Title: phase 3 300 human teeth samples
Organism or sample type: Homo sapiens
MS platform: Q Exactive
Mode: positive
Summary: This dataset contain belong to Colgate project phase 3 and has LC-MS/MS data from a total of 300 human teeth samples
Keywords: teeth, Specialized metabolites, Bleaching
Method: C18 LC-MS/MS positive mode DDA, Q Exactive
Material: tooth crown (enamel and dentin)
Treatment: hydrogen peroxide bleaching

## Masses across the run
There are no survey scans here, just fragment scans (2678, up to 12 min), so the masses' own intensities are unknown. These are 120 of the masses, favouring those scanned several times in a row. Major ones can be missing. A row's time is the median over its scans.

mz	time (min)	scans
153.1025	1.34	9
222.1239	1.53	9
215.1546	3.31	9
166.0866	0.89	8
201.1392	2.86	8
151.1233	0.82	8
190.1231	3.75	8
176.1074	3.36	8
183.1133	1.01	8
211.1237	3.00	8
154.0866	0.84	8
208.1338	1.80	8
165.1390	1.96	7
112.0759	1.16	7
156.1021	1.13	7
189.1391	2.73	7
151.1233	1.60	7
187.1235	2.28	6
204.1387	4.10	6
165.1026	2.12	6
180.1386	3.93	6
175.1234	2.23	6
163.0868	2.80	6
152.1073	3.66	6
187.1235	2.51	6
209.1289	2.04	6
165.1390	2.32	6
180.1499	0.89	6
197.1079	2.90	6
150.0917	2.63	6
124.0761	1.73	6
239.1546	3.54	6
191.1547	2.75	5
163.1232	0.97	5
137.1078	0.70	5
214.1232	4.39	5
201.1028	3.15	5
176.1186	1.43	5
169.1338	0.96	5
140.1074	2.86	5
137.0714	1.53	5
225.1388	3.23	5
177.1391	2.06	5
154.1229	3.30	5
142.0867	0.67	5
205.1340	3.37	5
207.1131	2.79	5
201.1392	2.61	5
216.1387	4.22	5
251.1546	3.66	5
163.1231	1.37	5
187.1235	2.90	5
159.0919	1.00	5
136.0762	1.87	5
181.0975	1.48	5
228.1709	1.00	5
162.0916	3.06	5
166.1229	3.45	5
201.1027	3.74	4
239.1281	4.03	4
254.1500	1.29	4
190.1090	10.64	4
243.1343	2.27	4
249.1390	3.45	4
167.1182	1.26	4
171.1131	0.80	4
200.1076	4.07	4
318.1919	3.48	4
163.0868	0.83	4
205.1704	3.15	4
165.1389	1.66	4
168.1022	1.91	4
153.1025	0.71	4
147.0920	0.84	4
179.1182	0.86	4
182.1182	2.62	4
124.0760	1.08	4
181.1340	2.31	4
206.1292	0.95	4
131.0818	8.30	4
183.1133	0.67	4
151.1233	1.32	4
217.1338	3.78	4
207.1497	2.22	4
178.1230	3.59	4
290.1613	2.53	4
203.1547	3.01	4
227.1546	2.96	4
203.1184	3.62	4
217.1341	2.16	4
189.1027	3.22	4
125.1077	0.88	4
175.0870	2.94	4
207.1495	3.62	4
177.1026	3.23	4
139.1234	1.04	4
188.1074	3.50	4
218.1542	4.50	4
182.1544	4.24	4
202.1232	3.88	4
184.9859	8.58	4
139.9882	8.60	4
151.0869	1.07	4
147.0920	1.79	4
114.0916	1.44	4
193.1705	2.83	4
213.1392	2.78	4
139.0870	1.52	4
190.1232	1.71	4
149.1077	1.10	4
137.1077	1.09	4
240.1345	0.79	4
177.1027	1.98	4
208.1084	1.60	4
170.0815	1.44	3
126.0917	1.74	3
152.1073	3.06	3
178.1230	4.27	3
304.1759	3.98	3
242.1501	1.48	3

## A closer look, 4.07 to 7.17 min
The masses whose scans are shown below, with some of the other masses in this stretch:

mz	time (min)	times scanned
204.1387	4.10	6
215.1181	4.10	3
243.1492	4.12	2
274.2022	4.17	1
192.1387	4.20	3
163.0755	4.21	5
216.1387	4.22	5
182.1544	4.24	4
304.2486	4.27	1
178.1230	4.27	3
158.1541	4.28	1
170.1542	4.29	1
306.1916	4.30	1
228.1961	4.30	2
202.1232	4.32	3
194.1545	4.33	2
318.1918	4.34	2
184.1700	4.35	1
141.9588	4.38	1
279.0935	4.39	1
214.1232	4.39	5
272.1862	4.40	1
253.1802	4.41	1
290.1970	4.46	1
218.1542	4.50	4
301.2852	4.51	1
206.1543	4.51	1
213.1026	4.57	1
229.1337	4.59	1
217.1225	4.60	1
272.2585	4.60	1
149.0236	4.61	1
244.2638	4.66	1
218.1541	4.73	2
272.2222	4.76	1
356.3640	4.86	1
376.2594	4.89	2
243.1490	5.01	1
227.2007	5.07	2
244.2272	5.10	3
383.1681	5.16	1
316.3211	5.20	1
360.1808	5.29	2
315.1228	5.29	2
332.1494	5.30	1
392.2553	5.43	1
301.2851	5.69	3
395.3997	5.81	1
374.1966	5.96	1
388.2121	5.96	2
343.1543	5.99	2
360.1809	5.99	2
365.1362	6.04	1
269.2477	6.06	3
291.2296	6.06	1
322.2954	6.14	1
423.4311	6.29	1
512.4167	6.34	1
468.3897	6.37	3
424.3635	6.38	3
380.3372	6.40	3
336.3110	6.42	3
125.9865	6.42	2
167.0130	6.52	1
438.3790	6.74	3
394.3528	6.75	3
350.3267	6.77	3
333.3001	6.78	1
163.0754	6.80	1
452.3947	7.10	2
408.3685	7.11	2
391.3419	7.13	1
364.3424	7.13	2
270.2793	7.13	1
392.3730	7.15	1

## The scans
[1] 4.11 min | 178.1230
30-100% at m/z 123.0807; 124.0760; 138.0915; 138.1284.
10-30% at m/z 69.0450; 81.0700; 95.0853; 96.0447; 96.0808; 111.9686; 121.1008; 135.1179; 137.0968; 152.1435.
Best ion formula, uncertain: C11H16NO+. Estimated probability 0.84.
Annotated peaks: 81.0700 C6H9+ (C5H7NO lost) | 95.0853 C7H11+ (C4H5NO lost) | 96.0447 C5H6NO+ (C6H10 lost) | 96.0808 C6H10N+ (C5H6O lost) | 121.1008 C9H13+ (C2H3NO lost) | 123.0807 C8H11O+ (C3H5N lost) | 124.0760 C7H10NO+ (C4H6 lost) | 135.1179 C10H15+ (HNCO lost) | 137.0968 C9H13O+ (C2H3N lost) | 138.0915 C8H12NO+ (C3H4 lost)

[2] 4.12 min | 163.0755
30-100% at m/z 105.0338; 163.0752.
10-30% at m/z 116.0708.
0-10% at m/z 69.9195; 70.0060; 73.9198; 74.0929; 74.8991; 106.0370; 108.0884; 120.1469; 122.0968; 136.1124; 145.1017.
Likely formula C10H10O2 ([M+H]+, ion C10H11O2+). Estimated probability 0.87.
Annotated peaks: 105.0338 C7H5O+ (C3H6O lost) | 163.0752 C10H11O2+ (precursor)
Candidates for C10H10O2 [M+H]+, with the chance of each: 1-hexa-1,3,5-triynoxybutan-2-ol, C#CC#CC#COCC(O)CC, p=0.17 | 1-(7-methoxycyclohepta-1,3,4,6-tetraen-1-yl)ethanone, COC1=CC=C=CC=C1C(C)=O, p=0.12 | Allyl benzoate, C=CCOC(=O)c1ccccc1, p=0.11 | other, p=0.60

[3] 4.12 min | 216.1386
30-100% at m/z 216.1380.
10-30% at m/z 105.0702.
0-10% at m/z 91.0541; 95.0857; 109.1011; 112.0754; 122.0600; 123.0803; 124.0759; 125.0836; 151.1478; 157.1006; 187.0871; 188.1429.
The ion is C14H18NO+. Estimated probability 0.94.
Annotated peaks: 91.0541 C7H7+ | 95.0857 C7H11+ | 105.0702 C8H9+ | 109.1011 C8H13+ | 112.0754 C6H10NO+ | 122.0600 C7H8NO+ (C7H10 lost) | 123.0803 C8H11O+ (C6H7N lost) | 124.0759 C7H10NO+ (C7H8 lost) | 157.1006 C12H13+ (C2H5NO lost) | 188.1429 C13H18N+ (CO lost) | 216.1380 C14H18NO+ (precursor)

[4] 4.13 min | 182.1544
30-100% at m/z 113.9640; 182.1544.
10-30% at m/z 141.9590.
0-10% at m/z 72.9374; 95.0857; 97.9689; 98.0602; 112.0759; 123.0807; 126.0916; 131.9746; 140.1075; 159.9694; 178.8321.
Best ion formula, uncertain: C11H20NO+.

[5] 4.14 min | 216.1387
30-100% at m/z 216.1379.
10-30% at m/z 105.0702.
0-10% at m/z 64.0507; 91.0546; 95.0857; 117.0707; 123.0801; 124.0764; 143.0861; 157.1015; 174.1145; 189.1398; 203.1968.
Likely formula C14H17NO ([M+H]+, ion C14H18NO+). Estimated probability 0.71.
Annotated peaks: 91.0546 C7H7+ | 95.0857 C7H11+ | 105.0702 C8H9+ | 117.0707 C9H9+ (C5H9NO lost) | 123.0801 C8H11O+ (C6H7N lost) | 124.0764 C7H10NO+ (C7H8 lost) | 143.0861 C11H11+ (C3H7NO lost) | 157.1015 C12H13+ (C2H5NO lost) | 216.1379 C14H18NO+ (precursor)

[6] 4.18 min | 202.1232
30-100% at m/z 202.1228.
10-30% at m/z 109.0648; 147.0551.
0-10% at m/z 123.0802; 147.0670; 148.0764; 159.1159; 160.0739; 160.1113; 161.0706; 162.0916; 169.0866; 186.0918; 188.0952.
Best ion formula, uncertain: C13H16NO+. This scan alone may not settle the call.

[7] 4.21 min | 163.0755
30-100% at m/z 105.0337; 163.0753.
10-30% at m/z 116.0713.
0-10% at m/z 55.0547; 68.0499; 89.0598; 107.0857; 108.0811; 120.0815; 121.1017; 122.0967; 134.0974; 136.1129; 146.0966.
Likely formula C10H10O2 ([M+H]+, ion C10H11O2+). Estimated probability 0.80.
Annotated peaks: 105.0337 C7H5O+ (C3H6O lost) | 163.0753 C10H11O2+ (precursor)
Candidates for C10H10O2 [M+H]+, with the chance of each: 3-methyl-2,4-benzodioxepine, CC1OC=c2ccccc2=CO1, p=0.30 | Benzoylacetone, CC(=O)CC(=O)c1ccccc1, p=0.11 | Allyl benzoate, C=CCOC(=O)c1ccccc1, p=0.09 | other, p=0.50

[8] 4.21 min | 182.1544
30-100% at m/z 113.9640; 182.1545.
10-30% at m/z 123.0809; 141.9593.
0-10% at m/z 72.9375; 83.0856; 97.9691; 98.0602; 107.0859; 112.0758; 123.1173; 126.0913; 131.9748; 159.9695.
Best ion formula, uncertain: C11H20NO+.

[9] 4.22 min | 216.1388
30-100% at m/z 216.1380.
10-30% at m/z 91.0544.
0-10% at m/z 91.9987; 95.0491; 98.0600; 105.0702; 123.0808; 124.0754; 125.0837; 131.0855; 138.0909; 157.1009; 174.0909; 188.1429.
Best ion formula, uncertain: C14H18NO+. Estimated probability 0.78.
Annotated peaks: 91.0544 C7H7+ | 95.0491 C6H7O+ | 98.0600 C5H8NO+ | 105.0702 C8H9+ | 123.0808 C8H11O+ (C6H7N lost) | 124.0754 C7H10NO+ (C7H8 lost) | 131.0855 C10H11+ (C4H7NO lost) | 138.0909 C8H12NO+ (C6H6 lost) | 157.1009 C12H13+ (C2H5NO lost) | 174.0909 C11H12NO+ (C3H6 lost) | 188.1429 C13H18N+ (CO lost) | 216.1380 C14H18NO+ (precursor)

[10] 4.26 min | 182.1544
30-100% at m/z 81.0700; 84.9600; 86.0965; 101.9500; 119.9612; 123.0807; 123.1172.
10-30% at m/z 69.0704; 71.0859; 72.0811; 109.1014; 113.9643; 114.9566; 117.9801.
Best ion formula, uncertain: C11H20NO+. Estimated probability 0.82.
Annotated peaks: 69.0704 C5H9+ | 71.0859 C5H11+ | 72.0811 C4H10N+ | 81.0700 C6H9+ | 86.0965 C5H12N+ (C6H8O lost) | 109.1014 C8H13+ (C3H7NO lost) | 123.0807 C8H11O+ (C3H9N lost) | 123.1172 C9H15+ (C2H5NO lost)

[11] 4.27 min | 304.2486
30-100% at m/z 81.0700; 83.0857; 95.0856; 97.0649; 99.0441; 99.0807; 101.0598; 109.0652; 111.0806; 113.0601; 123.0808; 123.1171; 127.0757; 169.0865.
Candidate ion formulas, none certain: C16H34NO4+, score 0.86. If C16H34NO4+: assigned ions: 127.0757 C7H11O2+, 123.1171 C9H15+, 123.0808 C8H11O+, 113.0601 C6H9O2+, 111.0806 C7H11O+, 109.0652 C7H9O+, 101.0598 C5H9O2+, 99.0807 C6H11O+, 99.0441 C5H7O2+, 97.0649 C6H9O+, 95.0856 C7H11+, 83.0857 C6H11+, 81.0700 C6H9+.

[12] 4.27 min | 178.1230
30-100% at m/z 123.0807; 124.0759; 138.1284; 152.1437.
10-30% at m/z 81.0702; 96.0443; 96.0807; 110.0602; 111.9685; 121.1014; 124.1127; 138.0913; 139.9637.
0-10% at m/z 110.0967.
Best ion formula, uncertain: C11H16NO+. Estimated probability 0.84.
Annotated peaks: 81.0702 C6H9+ (C5H7NO lost) | 96.0443 C5H6NO+ (C6H10 lost) | 96.0807 C6H10N+ (C5H6O lost) | 110.0602 C6H8NO+ (C5H8 lost) | 110.0967 C7H12N+ (C4H4O lost) | 121.1014 C9H13+ (C2H3NO lost) | 123.0807 C8H11O+ (C3H5N lost) | 124.0759 C7H10NO+ (C4H6 lost) | 124.1127 C8H14N+ (C3H2O lost) | 138.0913 C8H12NO+ (C3H4 lost)

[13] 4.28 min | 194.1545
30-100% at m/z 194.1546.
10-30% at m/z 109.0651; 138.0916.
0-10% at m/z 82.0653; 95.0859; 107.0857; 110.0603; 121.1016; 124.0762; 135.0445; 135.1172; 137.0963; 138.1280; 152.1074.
Likely formula C12H19NO ([M+H]+, ion C12H20NO+). Estimated probability 0.86.
Annotated peaks: 82.0653 C5H8N+ | 95.0859 C7H11+ (C5H9NO lost) | 107.0857 C8H11+ (C4H9NO lost) | 109.0651 C7H9O+ (C5H11N lost) | 110.0603 C6H8NO+ (C6H12 lost) | 121.1016 C9H13+ (C3H7NO lost) | 124.0762 C7H10NO+ (C5H10 lost) | 135.1172 C10H15+ (C2H5NO lost) | 137.0963 C9H13O+ (C3H7N lost) | 138.0916 C8H12NO+ (C4H8 lost) | 138.1280 C9H16N+ (C3H4O lost) | 152.1074 C9H14NO+ (C3H6 lost) | 194.1546 C12H20NO+ (precursor)

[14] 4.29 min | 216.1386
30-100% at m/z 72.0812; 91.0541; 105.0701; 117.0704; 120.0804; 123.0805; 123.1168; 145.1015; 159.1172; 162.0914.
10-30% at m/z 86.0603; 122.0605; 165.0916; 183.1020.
Likely formula C14H17NO ([M+H]+, ion C14H18NO+). Estimated probability 0.71.
Annotated peaks: 72.0812 C4H10N+ | 86.0603 C4H8NO+ | 91.0541 C7H7+ | 105.0701 C8H9+ | 117.0704 C9H9+ (C5H9NO lost) | 120.0804 C8H10N+ (C6H8O lost) | 122.0605 C7H8NO+ (C7H10 lost) | 123.0805 C8H11O+ (C6H7N lost) | 123.1168 C9H15+ (C5H3NO lost) | 145.1015 C11H13+ (C3H5NO lost) | 159.1172 C12H15+ (C2H3NO lost) | 162.0914 C10H12NO+ (C4H6 lost)

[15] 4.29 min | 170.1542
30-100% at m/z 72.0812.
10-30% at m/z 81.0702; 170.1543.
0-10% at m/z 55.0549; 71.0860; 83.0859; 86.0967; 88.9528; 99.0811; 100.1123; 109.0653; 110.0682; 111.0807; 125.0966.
Likely formula C10H19NO ([M+H]+, ion C10H20NO+). Estimated probability 0.86.
Annotated peaks: 55.0549 C4H7+ | 71.0860 C5H11+ (C5H9NO lost) | 72.0812 C4H10N+ (C6H10O lost) | 81.0702 C6H9+ (C4H11NO lost) | 86.0967 C5H12N+ (C5H8O lost) | 100.1123 C6H14N+ (C4H6O lost) | 111.0807 C7H11O+ (C3H9N lost) | 125.0966 C8H13O+ (C2H7N lost) | 170.1543 C10H20NO+ (precursor)

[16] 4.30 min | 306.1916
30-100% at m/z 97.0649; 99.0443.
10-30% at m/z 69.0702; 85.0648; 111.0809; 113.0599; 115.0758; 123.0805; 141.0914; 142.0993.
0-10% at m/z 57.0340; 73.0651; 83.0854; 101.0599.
Candidate ion formulas, none certain: C14H28NO6+, score 0.86. If C14H28NO6+: fragments: 141.0914 C8H13O2+, 123.0805 C8H11O+, 115.0758 C6H11O2+, 113.0599 C6H9O2+, 111.0809 C7H11O+, 101.0599 C5H9O2+, 99.0443 C5H7O2+, 97.0649 C6H9O+, 85.0648 C5H9O+, 83.0854 C6H11+, 73.0651 C4H9O+, 69.0702 C5H9+, 57.0340 C3H5O+.

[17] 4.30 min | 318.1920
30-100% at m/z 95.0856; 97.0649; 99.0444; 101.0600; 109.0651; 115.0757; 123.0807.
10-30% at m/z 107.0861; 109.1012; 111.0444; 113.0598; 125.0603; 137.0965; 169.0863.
Candidate ion formulas, none certain: C15H28NO6+, score 0.78. If C15H28NO6+: assigned product ions: 169.0863 C9H13O3+, 137.0965 C9H13O+, 125.0603 C7H9O2+, 123.0807 C8H11O+, 115.0757 C6H11O2+, 113.0598 C6H9O2+, 111.0444 C6H7O2+, 109.1012 C8H13+, 109.0651 C7H9O+, 107.0861 C8H11+, 101.0600 C5H9O2+, 99.0444 C5H7O2+, 97.0649 C6H9O+, 95.0856 C7H11+.

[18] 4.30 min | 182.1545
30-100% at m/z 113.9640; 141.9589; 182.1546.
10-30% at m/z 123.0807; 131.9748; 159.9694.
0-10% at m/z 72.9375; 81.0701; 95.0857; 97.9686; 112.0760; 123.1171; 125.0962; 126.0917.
Best ion formula, uncertain: C11H20NO+. Some main peaks are unassigned, so the spectrum may be mixed.

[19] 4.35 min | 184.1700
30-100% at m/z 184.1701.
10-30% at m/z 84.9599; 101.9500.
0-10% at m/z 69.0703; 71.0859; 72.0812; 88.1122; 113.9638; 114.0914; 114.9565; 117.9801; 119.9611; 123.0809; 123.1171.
Best ion formula, uncertain: C11H22NO+. This spectrum alone may not be enough to confirm it.

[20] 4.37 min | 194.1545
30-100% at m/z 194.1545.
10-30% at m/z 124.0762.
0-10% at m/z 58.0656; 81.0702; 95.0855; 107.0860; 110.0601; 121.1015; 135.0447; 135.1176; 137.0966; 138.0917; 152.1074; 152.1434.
Likely formula C12H19NO ([M+H]+, ion C12H20NO+). Estimated probability 0.84.
Annotated peaks: 58.0656 C3H8N+ | 81.0702 C6H9+ | 95.0855 C7H11+ (C5H9NO lost) | 107.0860 C8H11+ (C4H9NO lost) | 110.0601 C6H8NO+ (C6H12 lost) | 121.1015 C9H13+ (C3H7NO lost) | 124.0762 C7H10NO+ (C5H10 lost) | 135.1176 C10H15+ (C2H5NO lost) | 137.0966 C9H13O+ (C3H7N lost) | 138.0917 C8H12NO+ (C4H8 lost) | 152.1074 C9H14NO+ (C3H6 lost) | 152.1434 C10H18N+ (C2H2O lost) | 194.1545 C12H20NO+ (precursor)
Candidates for C12H19NO [M+H]+, with the chance of each: 1,10,10-trimethyl-3-azatricyclo[5.2.1.02,6]decan-4-one, CC1(C)C2CCC1(C)C1NC(=O)CC21, p=0.14 | other, p=0.86

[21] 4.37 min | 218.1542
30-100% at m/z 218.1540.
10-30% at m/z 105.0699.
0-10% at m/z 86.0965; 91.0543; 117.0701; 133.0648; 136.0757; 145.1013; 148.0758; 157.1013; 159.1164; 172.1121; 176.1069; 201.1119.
The ion is C14H20NO+. Estimated probability 1.00.
Annotated peaks: 86.0965 C5H12N+ | 91.0543 C7H7+ | 105.0699 C8H9+ | 117.0701 C9H9+ | 133.0648 C9H9O+ (C5H11N lost) | 136.0757 C8H10NO+ (C6H10 lost) | 145.1013 C11H13+ (C3H7NO lost) | 148.0758 C9H10NO+ (C5H10 lost) | 157.1013 C12H13+ (C2H7NO lost) | 159.1164 C12H15+ (C2H5NO lost) | 172.1121 C12H14N+ (C2H6O lost) | 176.1069 C11H14NO+ (C3H6 lost) | 218.1540 C14H20NO+ (precursor)

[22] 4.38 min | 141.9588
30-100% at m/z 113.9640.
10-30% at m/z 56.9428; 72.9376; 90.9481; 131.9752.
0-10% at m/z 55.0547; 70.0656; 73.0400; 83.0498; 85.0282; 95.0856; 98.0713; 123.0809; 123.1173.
Reads as inorganic or metal-containing ion. Estimated probability 0.80.

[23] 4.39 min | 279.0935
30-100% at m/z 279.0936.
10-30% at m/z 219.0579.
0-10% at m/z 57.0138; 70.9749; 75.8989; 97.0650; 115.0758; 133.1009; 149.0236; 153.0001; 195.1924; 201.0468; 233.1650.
The ion is C18H16OP+.

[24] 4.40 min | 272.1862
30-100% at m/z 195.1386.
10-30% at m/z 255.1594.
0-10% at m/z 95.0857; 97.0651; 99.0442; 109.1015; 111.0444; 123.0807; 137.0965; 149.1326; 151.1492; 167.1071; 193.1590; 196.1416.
The ion is C14H26NO4+. Estimated probability 1.00.
Annotated peaks: 95.0857 C7H11+ | 97.0651 C6H9O+ | 109.1015 C8H13+ | 111.0444 C6H7O2+ | 123.0807 C8H11O+ | 137.0965 C9H13O+ | 195.1386 C12H19O2+ (C2H7NO2 lost) | 255.1594 C14H23O4+ (NH3 lost)

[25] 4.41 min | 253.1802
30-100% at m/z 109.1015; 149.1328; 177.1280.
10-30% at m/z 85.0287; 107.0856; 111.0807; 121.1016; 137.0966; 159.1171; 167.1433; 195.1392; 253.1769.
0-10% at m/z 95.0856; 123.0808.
Likely formula C15H24O3 ([M+H]+, ion C15H25O3+). Estimated probability 0.89.
Annotated peaks: 85.0287 C4H5O2+ | 95.0856 C7H11+ | 107.0856 C8H11+ | 109.1015 C8H13+ | 111.0807 C7H11O+ | 121.1016 C9H13+ | 123.0808 C8H11O+ | 137.0966 C9H13O+ | 149.1328 C11H17+ | 159.1171 C12H15+ | 167.1433 C11H19O+ (C4H6O2 lost) | 177.1280 C12H17O+ (C3H8O2 lost) | 195.1392 C12H19O2+ (C3H6O lost)

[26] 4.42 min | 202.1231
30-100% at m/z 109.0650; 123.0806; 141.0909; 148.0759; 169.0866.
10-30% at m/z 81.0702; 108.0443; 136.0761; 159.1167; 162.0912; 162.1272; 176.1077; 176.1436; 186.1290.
Mass differences fit HNCO to 159.1167. By mass alone: 159.1167 C12H15+, 136.0761 C8H10NO+, 123.0806 C8H11O+, 109.0650 C7H9O+, 108.0443 C6H6NO+, 81.0702 C6H9+. Commonly read as 136.0761 (tyrosine immonium), though other structures fit.

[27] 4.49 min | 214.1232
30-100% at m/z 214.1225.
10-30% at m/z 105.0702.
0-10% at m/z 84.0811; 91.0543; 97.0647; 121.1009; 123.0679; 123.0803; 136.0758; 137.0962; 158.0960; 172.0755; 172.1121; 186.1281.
Likely formula C14H15NO ([M+H]+, ion C14H16NO+). Estimated probability 0.83.
Annotated peaks: 84.0811 C5H10N+ | 91.0543 C7H7+ | 97.0647 C6H9O+ | 105.0702 C8H9+ | 121.1009 C9H13+ (C5H3NO lost) | 123.0679 C7H9NO+• | 123.0803 C8H11O+ (C6H5N lost) | 136.0758 C8H10NO+ (C6H6 lost) | 137.0962 C9H13O+ (C5H3N lost) | 158.0960 C11H12N+ (C3H4O lost) | 172.0755 C11H10NO+ (C3H6 lost) | 172.1121 C12H14N+ (C2H2O lost) | 186.1281 C13H16N+ (CO lost) | 214.1225 C14H16NO+ (precursor)

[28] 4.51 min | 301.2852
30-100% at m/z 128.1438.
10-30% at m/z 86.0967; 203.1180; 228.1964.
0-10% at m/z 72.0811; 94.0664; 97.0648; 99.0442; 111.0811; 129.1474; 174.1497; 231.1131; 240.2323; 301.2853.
Likely formula C17H36N2O2 ([M+H]+, ion C17H37N2O2+). Estimated probability 0.95.
Annotated peaks: 86.0967 C5H12N+ | 99.0442 C5H7O2+ | 128.1438 C8H18N+ | 174.1497 C9H20NO2+ | 228.1964 C13H26NO2+ (C4H11N lost) | 240.2323 C15H30NO+ (C2H7NO lost) | 301.2853 C17H37N2O2+ (precursor)

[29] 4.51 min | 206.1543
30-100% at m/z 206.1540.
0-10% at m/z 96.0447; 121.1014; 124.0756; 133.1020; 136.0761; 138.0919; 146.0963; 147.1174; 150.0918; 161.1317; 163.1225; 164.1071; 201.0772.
Best ion formula, uncertain: C13H20NO+. Estimated probability 0.84.
Annotated peaks: 96.0447 C5H6NO+ | 121.1014 C9H13+ (C4H7NO lost) | 124.0756 C7H10NO+ (C6H10 lost) | 133.1020 C10H13+ (C3H7NO lost) | 136.0761 C8H10NO+ (C5H10 lost) | 138.0919 C8H12NO+ (C5H8 lost) | 146.0963 C10H12N+ (C3H8O lost) | 147.1174 C11H15+ (C2H5NO lost) | 150.0918 C9H12NO+ (C4H8 lost) | 164.1071 C10H14NO+ (C3H6 lost) | 206.1540 C13H20NO+ (precursor)

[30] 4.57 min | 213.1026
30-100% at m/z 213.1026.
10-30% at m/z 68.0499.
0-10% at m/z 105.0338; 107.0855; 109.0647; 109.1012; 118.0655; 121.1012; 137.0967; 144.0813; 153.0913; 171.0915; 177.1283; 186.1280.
Best ion formula, uncertain: C13H13N2O+. Estimated probability 0.84.
Annotated peaks: 68.0499 C4H6N+ | 105.0338 C7H5O+ | 109.0647 C7H9O+ | 118.0655 C8H8N+ (C5H5NO lost) | 144.0813 C10H10N+ (C3H3NO lost) | 171.0915 C11H11N2+ (C2H2O lost) | 213.1026 C13H13N2O+ (precursor)

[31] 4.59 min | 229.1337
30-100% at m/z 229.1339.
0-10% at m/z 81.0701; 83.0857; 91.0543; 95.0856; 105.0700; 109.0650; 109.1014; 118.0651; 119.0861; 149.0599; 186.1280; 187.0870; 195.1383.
Likely formula C14H16N2O ([M+H]+, ion C14H17N2O+). Estimated probability 0.70.
Annotated peaks: 81.0701 C6H9+ | 83.0857 C6H11+ | 91.0543 C7H7+ | 95.0856 C7H11+ | 105.0700 C8H9+ | 109.0650 C7H9O+ | 109.1014 C8H13+ | 118.0651 C8H8N+ | 119.0861 C9H11+ | 186.1280 C13H16N+ (HNCO lost) | 187.0870 C11H11N2O+ (C3H6 lost) | 229.1339 C14H17N2O+ (precursor)

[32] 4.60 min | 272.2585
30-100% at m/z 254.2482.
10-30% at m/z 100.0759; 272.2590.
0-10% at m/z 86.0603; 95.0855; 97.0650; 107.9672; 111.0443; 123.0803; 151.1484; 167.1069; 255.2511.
Likely formula C16H33NO2 ([M+H]+, ion C16H34NO2+). Estimated probability 0.79.
Annotated peaks: 100.0759 C5H10NO+ | 254.2482 C16H32NO+ (H2O lost) | 272.2590 C16H34NO2+ (precursor)
Candidates for C16H33NO2 [M+H]+, with the chance of each: CCCCCCCCCCCCN1CCOC(O)C1 (in silico), p=0.11 | other, p=0.89

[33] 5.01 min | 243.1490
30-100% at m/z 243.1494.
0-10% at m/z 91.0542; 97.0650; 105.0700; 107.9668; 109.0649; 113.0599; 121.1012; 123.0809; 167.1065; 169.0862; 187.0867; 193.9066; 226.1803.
Mass differences fit C4H8 to 187.0867. By mass alone: 123.0809 C8H11O+, 121.1012 C9H13+, 109.0649 C7H9O+, 105.0700 C8H9+, 97.0650 C6H9O+, 91.0542 C7H7+. Commonly read as 91.0542 (benzyl or tropylium), though other structures fit.

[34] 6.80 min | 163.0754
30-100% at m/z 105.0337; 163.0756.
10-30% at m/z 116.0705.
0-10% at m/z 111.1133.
Likely formula C10H10O2 ([M+H]+, ion C10H11O2+). Estimated probability 0.90.
Annotated peaks: 105.0337 C7H5O+ (C3H6O lost) | 163.0756 C10H11O2+ (precursor)
Candidates for C10H10O2 [M+H]+, with the chance of each: Allyl benzoate, C=CCOC(=O)c1ccccc1, p=0.25 | Benzoylacetone, CC(=O)CC(=O)c1ccccc1, p=0.09 | other, p=0.66

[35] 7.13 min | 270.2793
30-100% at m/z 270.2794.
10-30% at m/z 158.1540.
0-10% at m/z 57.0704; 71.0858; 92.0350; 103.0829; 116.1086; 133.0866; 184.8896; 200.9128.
The ion is C17H36NO+. This scan alone may not settle the call. Estimated probability 0.93.
Annotated peaks: 57.0704 C4H9+ | 71.0858 C5H11+ | 158.1540 C9H20NO+ | 270.2794 C17H36NO+ (precursor)
Candidates for C17H35NO [M+H]+, with the chance of each: 7-methyl-N-octyloctanamide, CCCCCCCCNC(=O)CCCCCC(C)C, p=0.13 | Capsi-amide, CC(=O)NCCCCCCCCCCCCC(C)C, p=0.04 | N-Methyl hexadecanamide, CCCCCCCCCCCCCCCC(=O)NC, p=0.03 | other, p=0.80

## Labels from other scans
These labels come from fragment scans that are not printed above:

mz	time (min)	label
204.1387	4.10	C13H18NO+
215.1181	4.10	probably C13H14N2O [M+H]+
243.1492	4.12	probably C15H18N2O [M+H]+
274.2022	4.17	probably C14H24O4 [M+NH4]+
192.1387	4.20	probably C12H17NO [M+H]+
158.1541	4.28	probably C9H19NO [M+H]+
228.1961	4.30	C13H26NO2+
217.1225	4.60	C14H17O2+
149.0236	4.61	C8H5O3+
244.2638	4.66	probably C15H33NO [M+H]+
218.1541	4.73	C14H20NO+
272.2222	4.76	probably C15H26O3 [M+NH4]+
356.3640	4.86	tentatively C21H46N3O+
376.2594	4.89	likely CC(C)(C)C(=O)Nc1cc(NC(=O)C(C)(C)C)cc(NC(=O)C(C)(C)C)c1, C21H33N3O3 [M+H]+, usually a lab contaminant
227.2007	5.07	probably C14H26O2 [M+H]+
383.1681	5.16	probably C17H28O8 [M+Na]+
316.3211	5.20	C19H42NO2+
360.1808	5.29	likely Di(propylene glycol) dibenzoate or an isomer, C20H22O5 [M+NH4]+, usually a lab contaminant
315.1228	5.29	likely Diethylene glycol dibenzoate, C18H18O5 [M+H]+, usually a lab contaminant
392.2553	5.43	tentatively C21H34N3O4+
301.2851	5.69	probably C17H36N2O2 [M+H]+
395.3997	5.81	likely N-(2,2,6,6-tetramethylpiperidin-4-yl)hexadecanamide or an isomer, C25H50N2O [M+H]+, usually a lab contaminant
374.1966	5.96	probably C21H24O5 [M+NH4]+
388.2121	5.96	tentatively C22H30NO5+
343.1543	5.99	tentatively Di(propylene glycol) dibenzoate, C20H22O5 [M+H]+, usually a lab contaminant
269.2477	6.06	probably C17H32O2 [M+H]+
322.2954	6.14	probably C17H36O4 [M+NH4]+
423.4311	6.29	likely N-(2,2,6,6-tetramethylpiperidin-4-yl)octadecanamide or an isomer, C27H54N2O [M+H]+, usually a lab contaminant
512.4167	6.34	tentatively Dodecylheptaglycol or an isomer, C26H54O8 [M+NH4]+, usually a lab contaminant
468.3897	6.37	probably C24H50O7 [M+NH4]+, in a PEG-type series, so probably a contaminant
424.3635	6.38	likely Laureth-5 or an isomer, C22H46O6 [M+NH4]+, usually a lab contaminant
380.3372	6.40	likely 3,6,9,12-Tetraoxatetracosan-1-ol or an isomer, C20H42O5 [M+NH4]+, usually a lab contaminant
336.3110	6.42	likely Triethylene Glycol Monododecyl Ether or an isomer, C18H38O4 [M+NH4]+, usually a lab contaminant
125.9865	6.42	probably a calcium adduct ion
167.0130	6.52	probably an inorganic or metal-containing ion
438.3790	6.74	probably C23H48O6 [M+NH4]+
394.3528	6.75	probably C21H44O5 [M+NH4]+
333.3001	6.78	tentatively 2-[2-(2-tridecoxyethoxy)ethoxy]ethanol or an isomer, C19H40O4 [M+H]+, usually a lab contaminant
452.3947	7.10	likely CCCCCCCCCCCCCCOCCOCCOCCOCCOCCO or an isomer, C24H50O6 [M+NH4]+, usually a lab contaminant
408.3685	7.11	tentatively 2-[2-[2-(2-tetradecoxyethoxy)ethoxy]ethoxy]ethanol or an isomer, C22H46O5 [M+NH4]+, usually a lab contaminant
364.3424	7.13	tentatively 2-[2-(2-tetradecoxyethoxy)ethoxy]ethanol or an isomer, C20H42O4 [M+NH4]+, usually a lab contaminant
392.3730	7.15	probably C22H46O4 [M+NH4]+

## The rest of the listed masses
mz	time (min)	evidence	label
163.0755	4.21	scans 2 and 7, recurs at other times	probably C10H10O2 [M+H]+ (perhaps background, or a peak's tail)
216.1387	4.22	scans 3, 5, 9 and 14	probably C14H17NO [M+H]+
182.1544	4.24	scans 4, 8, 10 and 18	tentatively C11H20NO+
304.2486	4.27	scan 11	not assigned
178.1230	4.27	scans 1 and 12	tentatively C11H16NO+
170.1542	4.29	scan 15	probably C10H19NO [M+H]+
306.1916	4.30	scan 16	not assigned
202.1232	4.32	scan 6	tentatively C13H16NO+
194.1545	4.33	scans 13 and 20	probably C12H19NO [M+H]+
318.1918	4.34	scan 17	not assigned
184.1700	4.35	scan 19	tentatively C11H22NO+
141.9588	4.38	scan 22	probably an inorganic or metal-containing ion
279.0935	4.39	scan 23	probably C18H16OP+
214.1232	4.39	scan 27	probably C14H15NO [M+H]+
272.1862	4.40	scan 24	C14H26NO4+
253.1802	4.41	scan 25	probably C15H24O3 [M+H]+
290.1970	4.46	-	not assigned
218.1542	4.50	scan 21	C14H20NO+
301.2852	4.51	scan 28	probably C17H36N2O2 [M+H]+
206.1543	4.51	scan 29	tentatively C13H20NO+
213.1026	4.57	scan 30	tentatively C13H13N2O+
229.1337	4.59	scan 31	probably C14H16N2O [M+H]+
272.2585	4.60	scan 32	probably C16H33NO2 [M+H]+
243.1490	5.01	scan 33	not assigned
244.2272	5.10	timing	probably [M+NH4]+ of the molecule that gives 227.2007 (C14H26O2)
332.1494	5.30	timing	probably [M+NH4]+ of the molecule that gives 315.1228 (likely Diethylene glycol dibenzoate), usually a lab contaminant
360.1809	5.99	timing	probably [M+NH4]+ of the molecule that gives 343.1543 (tentatively Di(propylene glycol) dibenzoate), usually a lab contaminant
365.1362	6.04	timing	probably [M+Na]+ of the molecule that gives 343.1543 (tentatively Di(propylene glycol) dibenzoate), usually a lab contaminant
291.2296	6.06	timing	probably [M+Na]+ of the molecule that gives 269.2477 (C17H32O2)
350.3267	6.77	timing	probably [M+NH4]+ of the molecule that gives 333.3001 (tentatively 2-[2-(2-tridecoxyethoxy)ethoxy]ethanol or an isomer), usually a lab contaminant
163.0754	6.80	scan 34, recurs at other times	probably C10H10O2 [M+H]+ (perhaps background, or a peak's tail)
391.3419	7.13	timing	probably [M+H]+ of the molecule that gives 408.3685 (C22H46O5), usually a lab contaminant
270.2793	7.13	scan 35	probably C17H36NO+

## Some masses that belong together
- At 5.07 min, 2 masses probably come from one molecule, C14H26O2: 227.2007 [M+H]+ and 244.2272 [M+NH4]+.
- At 5.29 min, 2 masses probably come from one molecule, likely Diethylene glycol dibenzoate (C18H18O5), usually a lab contaminant: 315.1228 [M+H]+ and 332.1494 [M+NH4]+.
- At 5.99 min, 3 masses probably come from one molecule, tentatively Di(propylene glycol) dibenzoate (C20H22O5), usually a lab contaminant: 343.1543 [M+H]+, 365.1362 [M+Na]+ and 360.1809 [M+NH4]+.
- At 6.06 min, 2 masses probably come from one molecule, C17H32O2: 269.2477 [M+H]+ and 291.2296 [M+Na]+.
- At 6.78 min, 2 masses probably come from one molecule, tentatively 2-[2-(2-tridecoxyethoxy)ethoxy]ethanol or an isomer (C19H40O4), usually a lab contaminant: 333.3001 [M+H]+ and 350.3267 [M+NH4]+.
- At 7.11 min, 2 masses probably come from one molecule, tentatively 2-[2-[2-(2-tetradecoxyethoxy)ethoxy]ethoxy]ethanol or an isomer (C22H46O5), usually a lab contaminant: 408.3685 [M+NH4]+ and 391.3419 [M+H]+.